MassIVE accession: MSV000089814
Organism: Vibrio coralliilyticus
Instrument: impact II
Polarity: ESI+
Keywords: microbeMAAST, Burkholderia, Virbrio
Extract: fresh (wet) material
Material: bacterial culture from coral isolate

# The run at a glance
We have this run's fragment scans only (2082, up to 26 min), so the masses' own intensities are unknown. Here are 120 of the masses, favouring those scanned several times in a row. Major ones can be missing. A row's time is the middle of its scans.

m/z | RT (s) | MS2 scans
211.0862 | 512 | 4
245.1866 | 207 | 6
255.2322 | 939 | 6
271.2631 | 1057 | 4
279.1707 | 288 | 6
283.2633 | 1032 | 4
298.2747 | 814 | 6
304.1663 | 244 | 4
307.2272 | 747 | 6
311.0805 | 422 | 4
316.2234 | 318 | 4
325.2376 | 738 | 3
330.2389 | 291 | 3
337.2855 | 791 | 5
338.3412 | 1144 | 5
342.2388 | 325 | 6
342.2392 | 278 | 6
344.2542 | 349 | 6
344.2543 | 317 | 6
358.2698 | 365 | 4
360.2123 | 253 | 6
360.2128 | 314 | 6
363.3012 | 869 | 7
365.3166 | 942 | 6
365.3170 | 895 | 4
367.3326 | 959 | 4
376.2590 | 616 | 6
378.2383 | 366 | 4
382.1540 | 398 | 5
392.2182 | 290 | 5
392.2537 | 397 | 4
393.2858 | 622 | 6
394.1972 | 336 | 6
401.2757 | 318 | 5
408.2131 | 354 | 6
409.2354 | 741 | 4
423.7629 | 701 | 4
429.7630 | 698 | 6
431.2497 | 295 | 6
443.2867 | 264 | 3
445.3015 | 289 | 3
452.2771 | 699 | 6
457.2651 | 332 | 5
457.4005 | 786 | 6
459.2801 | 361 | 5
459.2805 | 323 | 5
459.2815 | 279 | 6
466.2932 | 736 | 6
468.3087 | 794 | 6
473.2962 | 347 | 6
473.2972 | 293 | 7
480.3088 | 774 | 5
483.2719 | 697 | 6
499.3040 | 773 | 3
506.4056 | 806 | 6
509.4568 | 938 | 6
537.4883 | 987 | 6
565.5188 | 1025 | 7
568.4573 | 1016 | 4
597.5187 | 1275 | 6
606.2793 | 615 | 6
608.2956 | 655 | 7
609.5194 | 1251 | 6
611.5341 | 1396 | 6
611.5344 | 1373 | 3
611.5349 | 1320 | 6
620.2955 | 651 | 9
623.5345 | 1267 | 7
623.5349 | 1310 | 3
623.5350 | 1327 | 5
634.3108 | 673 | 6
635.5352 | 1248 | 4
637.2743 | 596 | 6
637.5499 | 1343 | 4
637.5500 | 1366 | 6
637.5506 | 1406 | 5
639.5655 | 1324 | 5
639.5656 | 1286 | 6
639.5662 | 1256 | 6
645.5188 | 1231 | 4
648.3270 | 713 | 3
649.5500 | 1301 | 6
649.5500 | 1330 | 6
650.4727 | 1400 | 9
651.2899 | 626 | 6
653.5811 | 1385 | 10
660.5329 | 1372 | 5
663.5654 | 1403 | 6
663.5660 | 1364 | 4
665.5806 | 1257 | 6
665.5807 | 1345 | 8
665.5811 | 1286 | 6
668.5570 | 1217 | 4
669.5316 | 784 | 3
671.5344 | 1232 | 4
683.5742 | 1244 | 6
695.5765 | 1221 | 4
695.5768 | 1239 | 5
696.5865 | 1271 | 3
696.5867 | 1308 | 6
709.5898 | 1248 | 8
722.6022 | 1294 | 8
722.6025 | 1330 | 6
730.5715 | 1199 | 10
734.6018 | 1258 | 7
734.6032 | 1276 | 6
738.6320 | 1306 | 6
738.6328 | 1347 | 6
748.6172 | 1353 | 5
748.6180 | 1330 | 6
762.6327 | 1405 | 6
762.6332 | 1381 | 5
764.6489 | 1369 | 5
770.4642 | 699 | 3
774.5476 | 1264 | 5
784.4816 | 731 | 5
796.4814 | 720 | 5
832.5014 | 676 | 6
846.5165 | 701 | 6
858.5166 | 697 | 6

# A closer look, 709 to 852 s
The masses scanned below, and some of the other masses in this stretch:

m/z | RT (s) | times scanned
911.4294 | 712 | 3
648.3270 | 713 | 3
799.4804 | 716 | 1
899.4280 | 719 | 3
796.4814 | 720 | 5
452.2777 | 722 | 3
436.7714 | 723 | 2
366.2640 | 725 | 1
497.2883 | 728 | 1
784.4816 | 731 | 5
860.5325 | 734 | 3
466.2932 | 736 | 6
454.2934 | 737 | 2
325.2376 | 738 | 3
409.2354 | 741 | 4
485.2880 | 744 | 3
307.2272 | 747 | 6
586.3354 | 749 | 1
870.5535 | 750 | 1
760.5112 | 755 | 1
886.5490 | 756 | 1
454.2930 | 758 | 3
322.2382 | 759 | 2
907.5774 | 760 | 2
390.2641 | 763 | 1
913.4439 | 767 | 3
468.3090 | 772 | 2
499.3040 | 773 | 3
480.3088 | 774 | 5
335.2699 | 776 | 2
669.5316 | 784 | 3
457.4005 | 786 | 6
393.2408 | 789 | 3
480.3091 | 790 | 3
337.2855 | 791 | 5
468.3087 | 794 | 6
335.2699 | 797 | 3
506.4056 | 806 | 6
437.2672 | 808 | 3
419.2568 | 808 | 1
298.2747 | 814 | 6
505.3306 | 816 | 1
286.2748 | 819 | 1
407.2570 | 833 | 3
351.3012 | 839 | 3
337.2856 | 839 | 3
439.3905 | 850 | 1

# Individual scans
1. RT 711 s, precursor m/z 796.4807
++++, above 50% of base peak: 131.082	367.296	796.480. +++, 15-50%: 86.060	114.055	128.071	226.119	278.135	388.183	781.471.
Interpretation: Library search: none. Formula: undetermined. Low-mass fragments fit 128.071 C6H10NO2+, 114.055 C5H8NO2+, 86.060 C4H8NO+.

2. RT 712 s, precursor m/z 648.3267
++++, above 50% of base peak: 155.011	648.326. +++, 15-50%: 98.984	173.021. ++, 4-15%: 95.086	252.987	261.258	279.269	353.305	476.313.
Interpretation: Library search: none. Formula: undetermined. Low-mass fragments fit 95.086 C7H11+.

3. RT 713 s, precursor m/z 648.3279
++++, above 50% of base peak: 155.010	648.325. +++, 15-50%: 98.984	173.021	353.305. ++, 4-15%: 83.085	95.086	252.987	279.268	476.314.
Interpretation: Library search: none. Formula: undetermined. Low-mass fragments fit 95.086 C7H11+, 83.085 C6H11+.

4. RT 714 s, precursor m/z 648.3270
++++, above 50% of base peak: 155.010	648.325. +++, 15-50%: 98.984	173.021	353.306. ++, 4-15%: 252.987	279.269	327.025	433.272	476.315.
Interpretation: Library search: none. Formula: undetermined.

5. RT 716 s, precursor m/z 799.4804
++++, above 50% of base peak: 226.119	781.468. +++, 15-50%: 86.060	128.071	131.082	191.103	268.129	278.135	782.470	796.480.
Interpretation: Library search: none. Formula: undetermined. Precursor loses H2O to 781.468. Low-mass fragments fit 86.060 C4H8NO+.

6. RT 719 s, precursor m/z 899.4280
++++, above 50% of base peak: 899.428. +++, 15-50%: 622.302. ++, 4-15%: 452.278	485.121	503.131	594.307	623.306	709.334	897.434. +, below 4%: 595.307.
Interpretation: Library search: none. Formula: undetermined.

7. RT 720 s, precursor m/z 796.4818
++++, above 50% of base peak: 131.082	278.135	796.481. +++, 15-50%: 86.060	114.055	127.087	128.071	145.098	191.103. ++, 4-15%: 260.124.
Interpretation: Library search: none. Formula: undetermined. Low-mass fragments fit 128.071 C6H10NO2+, 127.087 C6H11N2O+, 114.055 C5H8NO2+, 86.060 C4H8NO+.

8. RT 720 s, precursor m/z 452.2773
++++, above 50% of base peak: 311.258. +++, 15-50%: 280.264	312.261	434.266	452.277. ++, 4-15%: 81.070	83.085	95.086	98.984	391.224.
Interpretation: LPE 16:1, C21H42NO7P, [M+H]+; lysophosphatidylethanolamine by its class-specific fragments.
Peak formulas, by exact mass: m/z 81.070 C6H9+; m/z 83.085 C6H11+; m/z 95.086 C7H11+; m/z 98.984 H4O4P+; m/z 280.264 C18H34NO+ (loss of C3H9O6P); m/z 311.258 C19H35O3+ (loss of C2H8NO4P); m/z 391.224 C19H36O6P+ (loss of C2H7NO); m/z 434.266 C21H41NO6P+ (loss of H2O); m/z 452.277 precursor

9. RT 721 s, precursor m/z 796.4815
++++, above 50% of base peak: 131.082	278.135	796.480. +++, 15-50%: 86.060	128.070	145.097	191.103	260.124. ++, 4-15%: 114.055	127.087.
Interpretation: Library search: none. Formula: undetermined. Low-mass fragments fit 114.055 C5H8NO2+, 86.060 C4H8NO+.

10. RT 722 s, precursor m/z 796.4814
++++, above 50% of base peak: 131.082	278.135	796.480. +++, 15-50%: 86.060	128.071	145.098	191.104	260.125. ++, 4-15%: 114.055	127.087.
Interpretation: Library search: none. Formula: undetermined. Low-mass fragments fit 114.055 C5H8NO2+, 86.060 C4H8NO+.

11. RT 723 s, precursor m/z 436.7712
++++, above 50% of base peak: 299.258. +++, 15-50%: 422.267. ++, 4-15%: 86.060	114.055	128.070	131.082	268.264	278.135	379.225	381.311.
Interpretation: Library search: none. Formula: undetermined. Low-mass fragments fit 114.055 C5H8NO2+, 86.060 C4H8NO+.

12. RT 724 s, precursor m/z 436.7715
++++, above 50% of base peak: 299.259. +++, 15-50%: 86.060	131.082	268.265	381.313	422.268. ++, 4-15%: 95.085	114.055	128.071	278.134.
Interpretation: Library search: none. Formula: undetermined. Low-mass fragments fit 114.055 C5H8NO2+, 95.085 C7H11+, 86.060 C4H8NO+.

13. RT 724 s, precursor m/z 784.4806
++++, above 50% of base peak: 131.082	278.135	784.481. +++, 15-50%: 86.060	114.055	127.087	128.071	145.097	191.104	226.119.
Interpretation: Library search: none. Formula: undetermined. Low-mass fragments fit 114.055 C5H8NO2+, 86.060 C4H8NO+.

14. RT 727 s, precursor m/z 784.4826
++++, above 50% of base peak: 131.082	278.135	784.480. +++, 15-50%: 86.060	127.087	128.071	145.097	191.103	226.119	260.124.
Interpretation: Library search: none. Formula: undetermined. Low-mass fragments fit 86.060 C4H8NO+.

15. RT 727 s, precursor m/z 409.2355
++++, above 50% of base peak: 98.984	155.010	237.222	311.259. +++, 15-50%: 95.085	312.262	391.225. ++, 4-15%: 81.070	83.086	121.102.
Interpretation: A weak lead: LPA 16:1, C19H37O7P, [M+H]+.
Peak formulas, by exact mass: m/z 81.070 C6H9+; m/z 83.086 C6H11+; m/z 95.085 C7H11+; m/z 98.984 H4O4P+; m/z 121.102 C9H13+; m/z 155.010 C3H8O5P+; m/z 237.222 C16H29O+ (loss of C3H9O6P); m/z 311.259 C19H35O3+ (loss of H3PO4); m/z 391.225 C19H36O6P+ (loss of H2O)

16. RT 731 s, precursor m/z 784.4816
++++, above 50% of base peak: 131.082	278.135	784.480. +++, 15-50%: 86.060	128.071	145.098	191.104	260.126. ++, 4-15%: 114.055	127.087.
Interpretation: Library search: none. Formula: undetermined. Low-mass fragments fit 128.071 C6H10NO2+, 114.055 C5H8NO2+, 86.060 C4H8NO+.

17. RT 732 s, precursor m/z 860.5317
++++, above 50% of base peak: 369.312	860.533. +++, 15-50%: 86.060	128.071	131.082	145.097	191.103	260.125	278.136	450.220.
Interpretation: Ion C40H74N7O13+, likely [M+H]+ of C40H73N7O13; structure open.
Ranked candidates for C40H73N7O13 [M+H]+: CCCCCCCCCCCCCCCC(=O)NC(CCCN(O)C(C)=O)C(=O)NC(CCCN(O)C(C)=O)C(=O)NC(CO)C(=O)NC(CCCN(O)C(C)=O)C(=O)O (in silico), p=0.20; other, p=0.80
Peak formulas, by exact mass: m/z 86.060 C4H8NO+; m/z 128.071 C6H10NO2+; m/z 131.082 C5H11N2O2+; m/z 145.097 C6H13N2O2+; m/z 369.312 C21H41N2O3+; m/z 860.533 precursor

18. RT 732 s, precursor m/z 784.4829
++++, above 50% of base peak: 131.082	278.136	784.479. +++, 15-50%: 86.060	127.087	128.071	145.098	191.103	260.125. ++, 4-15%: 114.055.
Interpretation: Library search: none. Formula: undetermined. Low-mass fragments fit 128.071 C6H10NO2+, 114.055 C5H8NO2+, 86.060 C4H8NO+.

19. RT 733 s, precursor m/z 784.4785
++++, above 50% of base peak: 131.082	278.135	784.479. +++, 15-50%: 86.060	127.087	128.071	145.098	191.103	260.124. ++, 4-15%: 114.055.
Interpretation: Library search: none. Formula: undetermined. Low-mass fragments fit 114.055 C5H8NO2+, 86.060 C4H8NO+.

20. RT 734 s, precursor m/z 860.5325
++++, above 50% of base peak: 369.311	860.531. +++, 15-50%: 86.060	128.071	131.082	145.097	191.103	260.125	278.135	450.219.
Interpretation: Ion C40H74N7O13+, likely [M+H]+ of C40H73N7O13; structure open.
Ranked candidates for C40H73N7O13 [M+H]+: CCCCCCCCCCCCCCCC(=O)NC(CCCN(O)C(C)=O)C(=O)NC(CCCN(O)C(C)=O)C(=O)NC(CO)C(=O)NC(CCCN(O)C(C)=O)C(=O)O (in silico), p=0.20; other, p=0.80
Peak formulas, by exact mass: m/z 86.060 C4H8NO+; m/z 128.071 C6H10NO2+; m/z 131.082 C5H11N2O2+; m/z 145.097 C6H13N2O2+; m/z 369.311 C21H41N2O3+; m/z 860.531 precursor

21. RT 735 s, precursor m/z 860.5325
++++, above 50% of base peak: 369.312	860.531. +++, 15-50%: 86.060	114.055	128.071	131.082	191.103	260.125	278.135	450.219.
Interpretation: Ion C40H74N7O13+, likely [M+H]+ of C40H73N7O13; structure open.
Ranked candidates for C40H73N7O13 [M+H]+: CCCCCCCCCCCCCCCC(=O)NC(CCCN(O)C(C)=O)C(=O)NC(CCCN(O)C(C)=O)C(=O)NC(CO)C(=O)NC(CCCN(O)C(C)=O)C(=O)O (in silico), p=0.20; other, p=0.80
Peak formulas, by exact mass: m/z 86.060 C4H8NO+; m/z 114.055 C5H8NO2+; m/z 128.071 C6H10NO2+; m/z 131.082 C5H11N2O2+; m/z 369.312 C21H41N2O3+; m/z 860.531 precursor

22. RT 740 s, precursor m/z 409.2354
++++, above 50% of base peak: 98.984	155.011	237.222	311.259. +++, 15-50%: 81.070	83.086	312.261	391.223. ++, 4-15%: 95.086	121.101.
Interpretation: A weak lead: LPA 16:1, C19H37O7P, [M+H]+.
Peak formulas, by exact mass: m/z 81.070 C6H9+; m/z 83.086 C6H11+; m/z 95.086 C7H11+; m/z 98.984 H4O4P+; m/z 121.101 C9H13+; m/z 155.011 C3H8O5P+; m/z 237.222 C16H29O+ (loss of C3H9O6P); m/z 311.259 C19H35O3+ (loss of H3PO4); m/z 391.223 C19H36O6P+ (loss of H2O)

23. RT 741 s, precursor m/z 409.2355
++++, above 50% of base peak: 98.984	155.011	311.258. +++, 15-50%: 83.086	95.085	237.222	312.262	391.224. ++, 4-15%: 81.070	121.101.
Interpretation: A weak lead: LPA 16:1, C19H37O7P, [M+H]+.
Peak formulas, by exact mass: m/z 81.070 C6H9+; m/z 83.086 C6H11+; m/z 95.085 C7H11+; m/z 98.984 H4O4P+; m/z 121.101 C9H13+; m/z 155.011 C3H8O5P+; m/z 237.222 C16H29O+ (loss of C3H9O6P); m/z 311.258 C19H35O3+ (loss of H3PO4); m/z 391.224 C19H36O6P+ (loss of H2O)

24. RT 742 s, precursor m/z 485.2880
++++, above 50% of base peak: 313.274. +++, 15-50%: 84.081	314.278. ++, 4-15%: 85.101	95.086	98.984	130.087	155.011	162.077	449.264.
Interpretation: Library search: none. Formula: undetermined. Low-mass fragments fit 130.087 C6H12NO2+, 95.086 C7H11+, 85.101 C6H13+, 84.081 C5H10N+.

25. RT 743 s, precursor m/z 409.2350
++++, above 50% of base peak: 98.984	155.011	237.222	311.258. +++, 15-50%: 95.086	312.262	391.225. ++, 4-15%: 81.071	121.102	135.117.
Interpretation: A weak lead: LPA 16:1, C19H37O7P, [M+H]+.
Peak formulas, by exact mass: m/z 81.071 C6H9+; m/z 95.086 C7H11+; m/z 98.984 H4O4P+; m/z 121.102 C9H13+; m/z 135.117 C10H15+; m/z 155.011 C3H8O5P+; m/z 237.222 C16H29O+ (loss of C3H9O6P); m/z 311.258 C19H35O3+ (loss of H3PO4); m/z 391.225 C19H36O6P+ (loss of H2O)

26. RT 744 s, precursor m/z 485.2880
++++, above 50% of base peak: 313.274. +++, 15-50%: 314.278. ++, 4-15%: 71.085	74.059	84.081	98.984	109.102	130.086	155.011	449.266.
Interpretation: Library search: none. Formula: undetermined. Low-mass fragments fit 109.102 C8H13+, 84.081 C5H10N+, 74.059 C3H8NO+, 71.085 C5H11+.

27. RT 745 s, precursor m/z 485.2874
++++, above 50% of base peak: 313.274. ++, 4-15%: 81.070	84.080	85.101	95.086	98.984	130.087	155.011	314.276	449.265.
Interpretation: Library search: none. Formula: undetermined. Low-mass fragments fit 130.087 C6H12NO2+, 95.086 C7H11+, 85.101 C6H13+, 84.080 C5H10N+, 81.070 C6H9+.

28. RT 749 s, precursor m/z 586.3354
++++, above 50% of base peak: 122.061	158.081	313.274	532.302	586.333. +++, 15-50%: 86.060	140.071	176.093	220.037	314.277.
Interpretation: Ion C26H53NO11P+, likely [M+H]+ of C26H52NO11P; structure open. Class: Glycerophospholipids.
Peak formulas, by exact mass: m/z 86.060 C4H8NO+; m/z 122.061 C7H8NO+; m/z 140.071 C7H10NO2+; m/z 158.081 C7H12NO3+; m/z 176.093 C7H14NO4+; m/z 220.037 C7H11NO5P+; m/z 313.274 C19H37O3+; m/z 532.302 C26H47NO8P+ (loss of 3 H2O); m/z 586.333 precursor

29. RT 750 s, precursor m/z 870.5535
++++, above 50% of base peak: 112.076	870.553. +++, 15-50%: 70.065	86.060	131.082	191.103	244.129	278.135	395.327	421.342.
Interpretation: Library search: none. Formula: undetermined. Low-mass fragments fit 86.060 C4H8NO+, 70.065 C4H8N+.

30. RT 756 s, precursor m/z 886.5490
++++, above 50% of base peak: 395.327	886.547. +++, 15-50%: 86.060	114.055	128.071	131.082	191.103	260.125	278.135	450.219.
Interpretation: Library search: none. Formula: undetermined. Low-mass fragments fit 114.055 C5H8NO2+, 86.060 C4H8NO+.

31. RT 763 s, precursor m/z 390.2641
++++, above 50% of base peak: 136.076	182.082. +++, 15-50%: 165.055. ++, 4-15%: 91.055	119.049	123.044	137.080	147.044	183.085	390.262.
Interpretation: A weak lead: FA 14:1 amide of tyrosine, C23H35NO4, [M+H]+.
Peak formulas, by exact mass: m/z 91.055 C7H7+; m/z 119.049 C8H7O+; m/z 123.044 C7H7O2+; m/z 136.076 C8H10NO+; m/z 147.044 C9H7O2+; m/z 165.055 C9H9O3+; m/z 182.082 C9H12NO3+; m/z 390.262 precursor

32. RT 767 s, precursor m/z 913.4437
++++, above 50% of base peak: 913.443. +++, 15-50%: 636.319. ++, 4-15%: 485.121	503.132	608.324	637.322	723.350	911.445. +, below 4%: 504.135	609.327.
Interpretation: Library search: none. Formula: undetermined.

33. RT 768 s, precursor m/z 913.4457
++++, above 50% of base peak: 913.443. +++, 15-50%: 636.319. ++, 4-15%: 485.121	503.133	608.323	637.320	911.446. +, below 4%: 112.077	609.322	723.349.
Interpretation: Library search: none. Formula: undetermined. Low-mass fragments fit 112.077 C6H10NO+.

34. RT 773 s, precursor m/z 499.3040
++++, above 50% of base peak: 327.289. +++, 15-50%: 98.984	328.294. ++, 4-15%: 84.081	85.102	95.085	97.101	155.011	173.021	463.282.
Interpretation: A weak lead: LPG 17:0, C23H47O9P, [M+H]+.
Peak formulas, by exact mass: m/z 85.102 C6H13+; m/z 95.085 C7H11+; m/z 97.101 C7H13+; m/z 98.984 H4O4P+; m/z 155.011 C3H8O5P+; m/z 173.021 C3H10O6P+; m/z 327.289 C20H39O3+ (loss of C3H9O6P); m/z 463.282 C23H44O7P+ (loss of 2 H2O)

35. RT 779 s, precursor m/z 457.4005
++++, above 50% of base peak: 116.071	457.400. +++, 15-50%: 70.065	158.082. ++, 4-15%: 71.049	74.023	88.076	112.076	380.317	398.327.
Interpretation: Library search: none. Candidate ion formulas, none certain: C26H53N2O4+ 0.46. Low-mass fragments fit 116.071 C5H10NO2+, 88.076 C4H10NO+, 74.023 C2H4NO2+, 70.065 C4H8N+.

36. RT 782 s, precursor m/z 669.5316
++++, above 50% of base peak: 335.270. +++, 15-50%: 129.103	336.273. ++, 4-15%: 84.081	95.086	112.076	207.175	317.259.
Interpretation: Ion formula probably C40H69N4O4+.
Peak formulas, by exact mass: m/z 84.081 C5H10N+; m/z 95.086 C7H11+; m/z 112.076 C6H10NO+; m/z 129.103 C6H13N2O+; m/z 207.175 C14H23O+; m/z 317.259 C20H33N2O+; m/z 335.270 C20H35N2O2+

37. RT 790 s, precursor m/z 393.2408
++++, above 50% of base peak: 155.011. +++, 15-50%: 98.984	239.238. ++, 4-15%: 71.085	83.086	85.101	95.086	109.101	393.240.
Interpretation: Ion formula probably C19H38O6P+.
Ranked candidates for C19H37O6P [M+H]+: CPA(16:0/0:0), CCCCCCCCCCCCCCCC(=O)OCC1COP(=O)(O)O1, p=0.44; other, p=0.56
Peak formulas, by exact mass: m/z 71.085 C5H11+; m/z 83.086 C6H11+; m/z 85.101 C6H13+; m/z 95.086 C7H11+; m/z 98.984 H4O4P+; m/z 109.101 C8H13+; m/z 155.011 C3H8O5P+; m/z 239.238 C16H31O+ (loss of C3H7O5P); m/z 393.240 precursor

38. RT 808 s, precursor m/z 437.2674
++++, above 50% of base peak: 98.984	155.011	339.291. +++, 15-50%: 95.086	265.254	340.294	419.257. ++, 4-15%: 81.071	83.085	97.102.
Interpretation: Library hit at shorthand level: LPA 18:1 | C21H41O7P | [M+H]+.
Peak formulas, by exact mass: m/z 81.071 C6H9+; m/z 83.085 C6H11+; m/z 95.086 C7H11+; m/z 97.102 C7H13+; m/z 98.984 H4O4P+; m/z 155.011 C3H8O5P+; m/z 265.254 C18H33O+ (loss of C3H9O6P); m/z 339.291 C21H39O3+ (loss of H3PO4)

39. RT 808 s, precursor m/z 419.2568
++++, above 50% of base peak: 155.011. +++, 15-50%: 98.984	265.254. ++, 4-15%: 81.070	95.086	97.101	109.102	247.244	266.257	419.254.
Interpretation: Appears at about the same time as scan 38, and together they fit one molecule, C21H41O7P, as [M+H]+ there and [M+H-H2O]+ here. So this ion is probably C21H40O6P+.
Peak formulas, by exact mass: m/z 81.070 C6H9+; m/z 95.086 C7H11+; m/z 97.101 C7H13+; m/z 98.984 H4O4P+; m/z 109.102 C8H13+; m/z 155.011 C3H8O5P+; m/z 247.244 C18H31+ (loss of C3H9O6P); m/z 265.254 C18H33O+ (loss of C3H7O5P); m/z 419.254 precursor

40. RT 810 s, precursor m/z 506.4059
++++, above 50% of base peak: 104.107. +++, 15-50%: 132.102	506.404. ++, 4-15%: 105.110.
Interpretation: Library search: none. Candidate ion formulas, none certain: C27H56NO7+ 0.58. Low-mass fragments fit 104.107 C5H14NO+.

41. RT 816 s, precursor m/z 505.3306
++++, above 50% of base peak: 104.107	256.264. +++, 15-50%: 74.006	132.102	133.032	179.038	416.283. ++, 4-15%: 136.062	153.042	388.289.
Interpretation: Ion C25H49N2O6S+, likely [M+H]+ of C25H48N2O6S; structure open.
Ranked candidates for C25H48N2O6S [M+H]+: CCCCCCCCCCCCCCCC(=O)NC(CSCC(O)CO)C(=O)NC(C)C(=O)O (in silico), p=0.15; other, p=0.85
Peak formulas, by exact mass: m/z 74.006 C2H4NS+; m/z 104.107 C5H14NO+; m/z 132.102 C6H14NO2+; m/z 133.032 C5H9O2S+; m/z 136.062 C7H8N2O+•; m/z 153.042 C7H7NO3+•; m/z 179.038 C6H11O4S+; m/z 256.264 C16H34NO+; m/z 388.289 C21H42NO3S+ (loss of C4H7NO3); m/z 416.283 C22H42NO4S+ (loss of C3H7NO2)

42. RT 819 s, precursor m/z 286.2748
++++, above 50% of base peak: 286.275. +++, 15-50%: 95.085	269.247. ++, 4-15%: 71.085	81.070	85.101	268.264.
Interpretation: Likely Pentadecanoyl Ethanolamide, CCCCCCCCCCCCCCC(=O)NCCO or a close isomer (C17H35NO2, [M+H]+). Class: Organonitrogen compounds.
Ranked candidates for C17H35NO2 [M+H]+: Pentadecanoyl Ethanolamide, CCCCCCCCCCCCCCC(=O)NCCO, p=0.12; other, p=0.88
Peak formulas, by exact mass: m/z 71.085 C5H11+; m/z 81.070 C6H9+; m/z 85.101 C6H13+; m/z 95.085 C7H11+; m/z 268.264 C17H34NO+ (loss of H2O); m/z 269.247 C17H33O2+ (loss of NH3); m/z 286.275 precursor

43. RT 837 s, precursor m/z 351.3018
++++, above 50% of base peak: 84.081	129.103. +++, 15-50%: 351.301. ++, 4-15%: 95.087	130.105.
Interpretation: The ion is C21H39N2O2+. A better scan would help confirm this.
Peak formulas, by exact mass: m/z 84.081 C5H10N+; m/z 129.103 C6H13N2O+; m/z 351.301 precursor

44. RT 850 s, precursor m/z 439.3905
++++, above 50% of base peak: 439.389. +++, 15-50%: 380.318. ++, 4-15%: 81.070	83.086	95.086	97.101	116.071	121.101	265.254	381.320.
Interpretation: Ion formula probably C26H51N2O3+.
Peak formulas, by exact mass: m/z 81.070 C6H9+; m/z 83.086 C6H11+; m/z 95.086 C7H11+; m/z 97.101 C7H13+; m/z 116.071 C5H10NO2+; m/z 121.101 C9H13+; m/z 265.254 C18H33O+ (loss of C8H18N2O2); m/z 380.318 C23H42NO3+ (loss of C3H9N); m/z 439.389 precursor

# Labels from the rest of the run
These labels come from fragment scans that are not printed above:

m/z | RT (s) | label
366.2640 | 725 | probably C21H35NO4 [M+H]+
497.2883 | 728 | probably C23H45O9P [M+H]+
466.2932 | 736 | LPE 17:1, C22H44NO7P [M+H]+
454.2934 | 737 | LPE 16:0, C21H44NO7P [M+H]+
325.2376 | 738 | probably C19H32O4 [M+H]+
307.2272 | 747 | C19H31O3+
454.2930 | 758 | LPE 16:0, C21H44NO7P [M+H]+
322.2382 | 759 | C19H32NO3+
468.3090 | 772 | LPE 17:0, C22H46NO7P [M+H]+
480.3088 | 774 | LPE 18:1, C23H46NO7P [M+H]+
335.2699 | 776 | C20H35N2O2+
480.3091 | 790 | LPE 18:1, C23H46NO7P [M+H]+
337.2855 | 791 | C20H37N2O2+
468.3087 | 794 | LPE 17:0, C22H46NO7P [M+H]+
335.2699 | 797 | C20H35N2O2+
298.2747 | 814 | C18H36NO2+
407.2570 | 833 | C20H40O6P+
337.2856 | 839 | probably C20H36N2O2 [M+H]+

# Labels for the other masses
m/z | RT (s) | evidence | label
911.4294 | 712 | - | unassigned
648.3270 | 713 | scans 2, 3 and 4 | unassigned
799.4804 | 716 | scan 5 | unassigned
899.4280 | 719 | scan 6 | unassigned
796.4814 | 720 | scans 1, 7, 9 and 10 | unassigned
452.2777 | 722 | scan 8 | LPE 16:1, C21H42NO7P [M+H]+
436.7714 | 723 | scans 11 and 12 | unassigned
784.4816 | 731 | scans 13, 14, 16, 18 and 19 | unassigned
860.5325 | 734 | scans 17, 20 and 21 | probably C40H73N7O13 [M+H]+
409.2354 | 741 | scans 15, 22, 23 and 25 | tentatively LPA 16:1, C19H37O7P [M+H]+
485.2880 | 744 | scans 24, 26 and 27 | unassigned
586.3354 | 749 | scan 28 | probably C26H52NO11P [M+H]+
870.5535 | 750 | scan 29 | unassigned
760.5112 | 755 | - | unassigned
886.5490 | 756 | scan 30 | unassigned
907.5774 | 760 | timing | probably [2M+H]+ of the molecule that gives 454.2930 (LPE 16:0)
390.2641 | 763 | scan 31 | tentatively FA 14:1 amide of tyrosine, C23H35NO4 [M+H]+
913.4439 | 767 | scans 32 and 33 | unassigned
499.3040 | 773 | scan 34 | tentatively LPG 17:0, C23H47O9P [M+H]+
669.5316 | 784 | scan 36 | tentatively C40H69N4O4+
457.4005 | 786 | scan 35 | unassigned
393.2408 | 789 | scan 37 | tentatively C19H38O6P+
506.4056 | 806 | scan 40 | unassigned
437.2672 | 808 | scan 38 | putatively LPA 18:1, C21H41O7P [M+H]+
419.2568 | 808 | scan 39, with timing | probably [M+H-H2O]+ of the molecule that gives 437.2672 (putatively LPA 18:1)
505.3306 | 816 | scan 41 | probably C25H48N2O6S [M+H]+
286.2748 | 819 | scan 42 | likely Pentadecanoyl Ethanolamide or an isomer, C17H35NO2 [M+H]+
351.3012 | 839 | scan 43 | probably C21H39N2O2+
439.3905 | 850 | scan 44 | tentatively C26H51N2O3+

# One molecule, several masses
- At 758 s, 2 masses probably come from one molecule, LPE 16:0 (C21H44NO7P): 454.2930 [M+H]+ and 907.5774 [2M+H]+.
- At 808 s, 2 masses probably come from one molecule, putatively LPA 18:1 (C21H41O7P): 437.2672 [M+H]+ and 419.2568 [M+H-H2O]+.